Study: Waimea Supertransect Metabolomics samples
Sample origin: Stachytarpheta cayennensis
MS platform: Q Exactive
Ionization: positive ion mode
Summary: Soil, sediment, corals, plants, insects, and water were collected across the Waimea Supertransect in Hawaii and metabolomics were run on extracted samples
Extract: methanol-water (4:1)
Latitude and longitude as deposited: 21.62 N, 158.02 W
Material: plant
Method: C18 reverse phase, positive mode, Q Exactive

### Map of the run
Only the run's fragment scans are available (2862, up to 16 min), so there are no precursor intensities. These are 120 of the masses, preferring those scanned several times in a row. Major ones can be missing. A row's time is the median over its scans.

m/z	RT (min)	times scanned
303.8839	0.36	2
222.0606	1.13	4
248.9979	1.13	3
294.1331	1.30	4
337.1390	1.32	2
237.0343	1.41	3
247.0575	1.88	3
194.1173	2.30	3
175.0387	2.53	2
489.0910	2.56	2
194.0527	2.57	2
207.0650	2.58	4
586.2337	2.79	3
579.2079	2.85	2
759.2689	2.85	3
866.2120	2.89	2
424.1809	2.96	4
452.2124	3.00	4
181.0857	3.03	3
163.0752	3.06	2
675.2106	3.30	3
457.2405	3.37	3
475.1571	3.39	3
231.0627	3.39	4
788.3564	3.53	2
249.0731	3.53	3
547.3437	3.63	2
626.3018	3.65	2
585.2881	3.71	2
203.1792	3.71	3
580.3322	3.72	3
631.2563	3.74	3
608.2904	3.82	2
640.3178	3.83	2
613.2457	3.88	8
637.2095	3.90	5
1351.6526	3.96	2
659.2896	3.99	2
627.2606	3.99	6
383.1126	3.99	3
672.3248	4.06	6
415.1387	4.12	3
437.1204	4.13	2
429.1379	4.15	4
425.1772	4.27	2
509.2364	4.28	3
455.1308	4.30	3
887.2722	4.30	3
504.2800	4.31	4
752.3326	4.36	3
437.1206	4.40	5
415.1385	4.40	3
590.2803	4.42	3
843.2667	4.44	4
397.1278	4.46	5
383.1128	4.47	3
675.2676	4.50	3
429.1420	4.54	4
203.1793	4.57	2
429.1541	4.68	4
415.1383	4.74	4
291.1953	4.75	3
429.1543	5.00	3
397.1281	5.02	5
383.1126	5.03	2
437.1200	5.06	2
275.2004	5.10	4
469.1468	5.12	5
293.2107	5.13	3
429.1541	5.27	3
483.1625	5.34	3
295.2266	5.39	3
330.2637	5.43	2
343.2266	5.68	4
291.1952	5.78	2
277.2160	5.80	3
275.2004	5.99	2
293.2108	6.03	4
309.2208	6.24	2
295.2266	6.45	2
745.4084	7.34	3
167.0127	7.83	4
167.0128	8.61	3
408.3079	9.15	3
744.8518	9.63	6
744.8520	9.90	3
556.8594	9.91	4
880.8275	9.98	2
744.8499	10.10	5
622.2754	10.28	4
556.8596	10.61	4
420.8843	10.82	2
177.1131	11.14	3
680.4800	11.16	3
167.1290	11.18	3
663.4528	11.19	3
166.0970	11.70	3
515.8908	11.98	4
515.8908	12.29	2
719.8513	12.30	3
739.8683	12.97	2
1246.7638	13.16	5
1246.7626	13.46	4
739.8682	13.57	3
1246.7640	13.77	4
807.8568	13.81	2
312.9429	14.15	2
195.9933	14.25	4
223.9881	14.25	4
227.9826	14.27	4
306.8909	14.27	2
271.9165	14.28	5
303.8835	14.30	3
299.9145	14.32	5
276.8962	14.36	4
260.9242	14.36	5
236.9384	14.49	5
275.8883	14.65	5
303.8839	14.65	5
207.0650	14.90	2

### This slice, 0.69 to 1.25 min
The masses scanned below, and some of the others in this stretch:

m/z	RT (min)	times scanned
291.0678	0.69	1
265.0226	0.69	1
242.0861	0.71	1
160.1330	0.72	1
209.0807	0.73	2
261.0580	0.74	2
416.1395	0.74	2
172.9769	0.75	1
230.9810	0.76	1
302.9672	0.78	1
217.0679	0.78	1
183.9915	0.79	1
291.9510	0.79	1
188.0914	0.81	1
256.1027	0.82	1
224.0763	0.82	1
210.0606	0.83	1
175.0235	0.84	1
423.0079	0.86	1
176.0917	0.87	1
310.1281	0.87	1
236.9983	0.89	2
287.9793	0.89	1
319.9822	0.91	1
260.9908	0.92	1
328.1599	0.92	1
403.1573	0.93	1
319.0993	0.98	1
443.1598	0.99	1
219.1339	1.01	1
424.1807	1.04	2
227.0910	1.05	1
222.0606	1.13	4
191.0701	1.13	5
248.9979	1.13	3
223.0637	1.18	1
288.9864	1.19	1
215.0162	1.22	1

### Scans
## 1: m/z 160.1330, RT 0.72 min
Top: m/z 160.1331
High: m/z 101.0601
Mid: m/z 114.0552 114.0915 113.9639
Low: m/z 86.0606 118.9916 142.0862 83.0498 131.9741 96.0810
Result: The ion is C8H18NO2+. Estimated probability 0.99.
Fragment ions:
m/z 83.0498 C5H7O+
m/z 86.0606 C4H8NO+ loss of C4H10O
m/z 101.0601 C5H9O2+ loss of C3H9N
m/z 114.0915 C6H12NO+ loss of C2H6O
m/z 160.1331 precursor

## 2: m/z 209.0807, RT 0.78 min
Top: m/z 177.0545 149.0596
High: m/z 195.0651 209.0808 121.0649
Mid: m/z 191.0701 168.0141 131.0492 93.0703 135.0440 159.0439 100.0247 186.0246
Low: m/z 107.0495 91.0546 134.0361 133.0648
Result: The ion is C11H13O4+. Estimated probability 1.00.
Fragment ions:
m/z 93.0703 C7H9+
m/z 107.0495 C7H7O+
m/z 121.0649 C8H9O+ loss of C3H4O3
m/z 131.0492 C9H7O+ loss of C2H6O3
m/z 135.0440 C8H7O2+ loss of C3H6O2
m/z 149.0596 C9H9O2+ loss of C2H4O2
m/z 159.0439 C10H7O2+
m/z 177.0545 C10H9O3+ loss of CH4O
m/z 191.0701 C11H11O3+ loss of H2O
m/z 195.0651 C10H11O4+ loss of CH2
m/z 209.0808 precursor

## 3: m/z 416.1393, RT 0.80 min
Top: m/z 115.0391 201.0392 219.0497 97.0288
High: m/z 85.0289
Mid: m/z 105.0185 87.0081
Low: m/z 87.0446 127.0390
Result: Ion C14H26NO13+, likely [M+NH4]+ of C14H22O13; structure open. Estimated probability 0.96.
Fragment ions:
m/z 85.0289 C4H5O2+
m/z 87.0081 C3H3O3+
m/z 87.0446 C4H7O2+
m/z 97.0288 C5H5O2+
m/z 105.0185 C3H5O4+
m/z 115.0391 C5H7O3+
m/z 201.0392 C8H9O6+
m/z 219.0497 C8H11O7+

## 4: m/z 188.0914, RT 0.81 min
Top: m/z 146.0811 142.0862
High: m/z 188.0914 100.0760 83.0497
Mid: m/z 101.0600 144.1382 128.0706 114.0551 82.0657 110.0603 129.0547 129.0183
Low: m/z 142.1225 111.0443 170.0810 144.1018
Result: The ion is C8H14NO4+. Estimated probability 1.00.
Fragment ions:
m/z 82.0657 C5H8N+
m/z 83.0497 C5H7O+
m/z 100.0760 C5H10NO+ loss of C3H4O3
m/z 101.0600 C5H9O2+ loss of C3H5NO2
m/z 110.0603 C6H8NO+ loss of C2H6O3
m/z 114.0551 C5H8NO2+ loss of C3H6O2
m/z 128.0706 C6H10NO2+ loss of C2H4O2
m/z 129.0183 C5H5O4+ loss of C3H9N
m/z 129.0547 C6H9O3+ loss of C2H5NO
m/z 142.0862 C7H12NO2+ loss of CH2O2
m/z 146.0811 C6H12NO3+ loss of C2H2O
m/z 188.0914 precursor

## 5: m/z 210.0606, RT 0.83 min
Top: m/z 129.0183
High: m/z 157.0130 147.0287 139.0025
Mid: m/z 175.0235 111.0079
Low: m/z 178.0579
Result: C6H8O7, seen as [M+NH4]+. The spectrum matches Citric acid, O=C(O)CC(O)(CC(=O)O)C(=O)O (MSI level 2).
Fragment ions:
m/z 111.0079 C5H3O3+
m/z 129.0183 C5H5O4+
m/z 147.0287 C5H7O5+ loss of CH5NO2
m/z 157.0130 C6H5O5+ loss of 2 H2O + NH3
m/z 175.0235 C6H7O6+ loss of H2O + NH3

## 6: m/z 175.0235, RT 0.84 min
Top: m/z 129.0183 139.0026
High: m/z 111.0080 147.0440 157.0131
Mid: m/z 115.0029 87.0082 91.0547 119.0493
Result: Elutes with scan 5, and together they fit one molecule, C6H8O7, as [M+NH4]+ there and [M+H-H2O]+ here. That would make the ion C6H7O6+.
Fragment ions:
m/z 87.0082 C3H3O3+ loss of C3H4O3
m/z 111.0080 C5H3O3+ loss of CH2O2 + H2O
m/z 115.0029 C4H3O4+ loss of C2H4O2
m/z 129.0183 C5H5O4+ loss of CH2O2
m/z 157.0131 C6H5O5+ loss of H2O

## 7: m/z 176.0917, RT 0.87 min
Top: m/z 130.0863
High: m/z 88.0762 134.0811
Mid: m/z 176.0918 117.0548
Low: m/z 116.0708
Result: The ion is C7H14NO4+. Estimated probability 1.00.
Fragment ions:
m/z 88.0762 C4H10NO+ loss of C3H4O3
m/z 116.0708 C5H10NO2+ loss of C2H4O2
m/z 117.0548 C5H9O3+ loss of C2H5NO
m/z 130.0863 C6H12NO2+ loss of CH2O2
m/z 134.0811 C5H12NO3+ loss of C2H2O
m/z 176.0918 precursor

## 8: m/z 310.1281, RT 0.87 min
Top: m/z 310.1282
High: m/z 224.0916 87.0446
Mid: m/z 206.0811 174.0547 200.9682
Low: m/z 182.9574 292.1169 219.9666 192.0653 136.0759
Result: The ion is C15H20NO6+. Estimated probability 0.99.
Fragment ions:
m/z 87.0446 C4H7O2+
m/z 174.0547 C10H8NO2+
m/z 192.0653 C10H10NO3+
m/z 206.0811 C11H12NO3+
m/z 224.0916 C11H14NO4+ loss of C4H6O2
m/z 310.1282 precursor

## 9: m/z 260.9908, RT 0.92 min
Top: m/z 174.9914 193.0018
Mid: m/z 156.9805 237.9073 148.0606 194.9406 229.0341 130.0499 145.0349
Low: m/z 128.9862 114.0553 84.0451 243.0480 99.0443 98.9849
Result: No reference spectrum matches. Formula: undetermined. Neutral losses: C3H2O3 to 174.9914.

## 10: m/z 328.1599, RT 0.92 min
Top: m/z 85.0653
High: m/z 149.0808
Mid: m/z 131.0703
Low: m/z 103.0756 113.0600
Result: The ion is C12H26NO9+. Estimated probability 0.99.
Fragment ions:
m/z 85.0653 C5H9O+
m/z 103.0756 C5H11O2+
m/z 131.0703 C6H11O3+
m/z 149.0808 C6H13O4+

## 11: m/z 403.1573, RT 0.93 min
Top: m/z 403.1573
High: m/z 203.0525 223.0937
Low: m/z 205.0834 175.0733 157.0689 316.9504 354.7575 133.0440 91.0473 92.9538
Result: Ion C16H28NaO10+, likely [M+Na]+ of C16H28O10; structure open. Estimated probability 0.98.
Fragment ions:
m/z 175.0733 C9H12NaO2+
m/z 203.0525 C6H12NaO6+
m/z 205.0834 C10H14NaO3+
m/z 223.0937 C10H16NaO4+
m/z 403.1573 precursor

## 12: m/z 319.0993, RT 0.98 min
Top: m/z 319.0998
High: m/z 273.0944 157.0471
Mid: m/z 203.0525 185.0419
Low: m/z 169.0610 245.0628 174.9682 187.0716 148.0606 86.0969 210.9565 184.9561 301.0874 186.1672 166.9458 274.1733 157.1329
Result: Ion C11H20NaO9+, likely [M+Na]+ of C11H20O9; structure open. Estimated probability 0.96.
Fragment ions:
m/z 157.0471 C5H10NaO4+
m/z 185.0419 C6H10NaO5+
m/z 203.0525 C6H12NaO6+
m/z 245.0628 C8H14NaO7+ loss of C3H6O2
m/z 273.0944 C10H18NaO7+ loss of CH2O2
m/z 319.0998 precursor

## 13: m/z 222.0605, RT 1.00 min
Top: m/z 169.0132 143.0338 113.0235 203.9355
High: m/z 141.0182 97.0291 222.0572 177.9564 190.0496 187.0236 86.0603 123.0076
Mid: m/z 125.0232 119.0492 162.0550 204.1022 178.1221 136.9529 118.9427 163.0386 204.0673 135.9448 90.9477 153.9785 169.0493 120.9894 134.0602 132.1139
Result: The ion is C7H12NO7+. Estimated probability 0.99.
Fragment ions:
m/z 97.0291 C5H5O2+
m/z 113.0235 C5H5O3+
m/z 125.0232 C6H5O3+
m/z 141.0182 C6H5O4+
m/z 143.0338 C6H7O4+ loss of CH5NO3
m/z 169.0132 C7H5O5+ loss of 2 H2O + NH3
m/z 187.0236 C7H7O6+ loss of H2O + NH3

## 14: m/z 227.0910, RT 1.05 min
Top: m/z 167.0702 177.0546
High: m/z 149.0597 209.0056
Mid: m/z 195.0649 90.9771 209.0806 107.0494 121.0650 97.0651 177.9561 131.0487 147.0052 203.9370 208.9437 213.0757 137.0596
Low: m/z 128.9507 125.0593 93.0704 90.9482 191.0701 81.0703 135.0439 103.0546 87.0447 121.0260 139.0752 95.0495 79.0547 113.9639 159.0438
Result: The ion is C11H15O5+. Estimated probability 1.00.
Fragment ions:
m/z 97.0651 C6H9O+
m/z 107.0494 C7H7O+
m/z 121.0650 C8H9O+
m/z 131.0487 C9H7O+
m/z 137.0596 C8H9O2+ loss of C3H6O3
m/z 149.0597 C9H9O2+ loss of C2H6O3
m/z 167.0702 C9H11O3+ loss of C2H4O2
m/z 177.0546 C10H9O3+
m/z 195.0649 C10H11O4+ loss of CH4O
m/z 209.0806 C11H13O4+ loss of H2O
m/z 213.0757 C10H13O5+ loss of CH2

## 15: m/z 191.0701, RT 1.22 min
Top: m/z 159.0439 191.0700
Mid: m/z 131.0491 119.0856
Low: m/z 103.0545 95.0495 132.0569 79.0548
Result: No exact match. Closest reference: Sinapyl alcohol, COc1cc(C=CCO)cc(OC)c1O ([M+H-H2O]+ 193.0859), shifted by -2.0157 (-H2). Ion formula C11H11O3+. Treat the relationship as a lead only.
Fragment ions:
m/z 79.0548 C6H7+
m/z 95.0495 C6H7O+ loss of C5H4O2
m/z 103.0545 C8H7+ loss of C3H4O3
m/z 119.0856 C9H11+ loss of C2O3
m/z 131.0491 C9H7O+ loss of C2H4O2
m/z 159.0439 C10H7O2+ loss of CH4O
m/z 191.0700 precursor

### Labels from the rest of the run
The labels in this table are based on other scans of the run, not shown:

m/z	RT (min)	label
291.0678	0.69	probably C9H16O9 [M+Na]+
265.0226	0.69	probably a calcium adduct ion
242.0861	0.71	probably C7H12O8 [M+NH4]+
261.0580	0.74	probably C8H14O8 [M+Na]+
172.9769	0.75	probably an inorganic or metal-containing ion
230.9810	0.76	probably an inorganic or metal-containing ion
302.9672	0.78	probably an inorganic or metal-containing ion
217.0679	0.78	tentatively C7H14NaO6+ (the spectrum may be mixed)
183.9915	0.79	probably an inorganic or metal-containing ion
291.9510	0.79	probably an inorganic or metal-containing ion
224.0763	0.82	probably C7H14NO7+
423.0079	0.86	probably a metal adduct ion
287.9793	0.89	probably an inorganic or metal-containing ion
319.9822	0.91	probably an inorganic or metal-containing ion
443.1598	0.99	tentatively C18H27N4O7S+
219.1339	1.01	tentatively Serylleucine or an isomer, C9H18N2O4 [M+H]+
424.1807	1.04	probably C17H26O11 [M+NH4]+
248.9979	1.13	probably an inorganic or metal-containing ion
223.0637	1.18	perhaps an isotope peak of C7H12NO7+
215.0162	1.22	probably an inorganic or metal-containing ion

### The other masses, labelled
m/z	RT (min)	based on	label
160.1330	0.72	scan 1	C8H18NO2+
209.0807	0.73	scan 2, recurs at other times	C11H13O4+ (perhaps background, or a peak's tail)
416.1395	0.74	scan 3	probably C14H22O13 [M+NH4]+
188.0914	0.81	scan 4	C8H14NO4+
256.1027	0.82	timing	probably [M+NH4]+ of the molecule that gives 261.0580 (C8H14O8)
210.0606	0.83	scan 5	putatively Citric acid, C6H8O7 [M+NH4]+
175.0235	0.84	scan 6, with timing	probably [M+H-H2O]+ of the molecule that gives 210.0606 (putatively Citric acid)
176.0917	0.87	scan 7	C7H14NO4+
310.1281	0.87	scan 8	C15H20NO6+
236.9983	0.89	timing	probably [M+2Na-H]+ of the molecule that gives 210.0606 (putatively Citric acid)
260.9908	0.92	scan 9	unlabelled
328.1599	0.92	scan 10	C12H26NO9+
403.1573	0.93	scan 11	probably C16H28O10 [M+Na]+
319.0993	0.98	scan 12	probably C11H20O9 [M+Na]+
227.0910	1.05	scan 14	C11H15O5+
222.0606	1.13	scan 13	C7H12NO7+
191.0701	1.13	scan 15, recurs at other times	C11H11O3+ (perhaps background, or a peak's tail)
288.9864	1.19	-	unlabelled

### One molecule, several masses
- At 0.74 min, 2 masses probably come from one molecule, C8H14O8: 261.0580 [M+Na]+ and 256.1027 [M+NH4]+.
- At 0.83 min, 3 masses probably come from one molecule, putatively Citric acid (C6H8O7): 210.0606 [M+NH4]+, 175.0235 [M+H-H2O]+ and 236.9983 [M+2Na-H]+.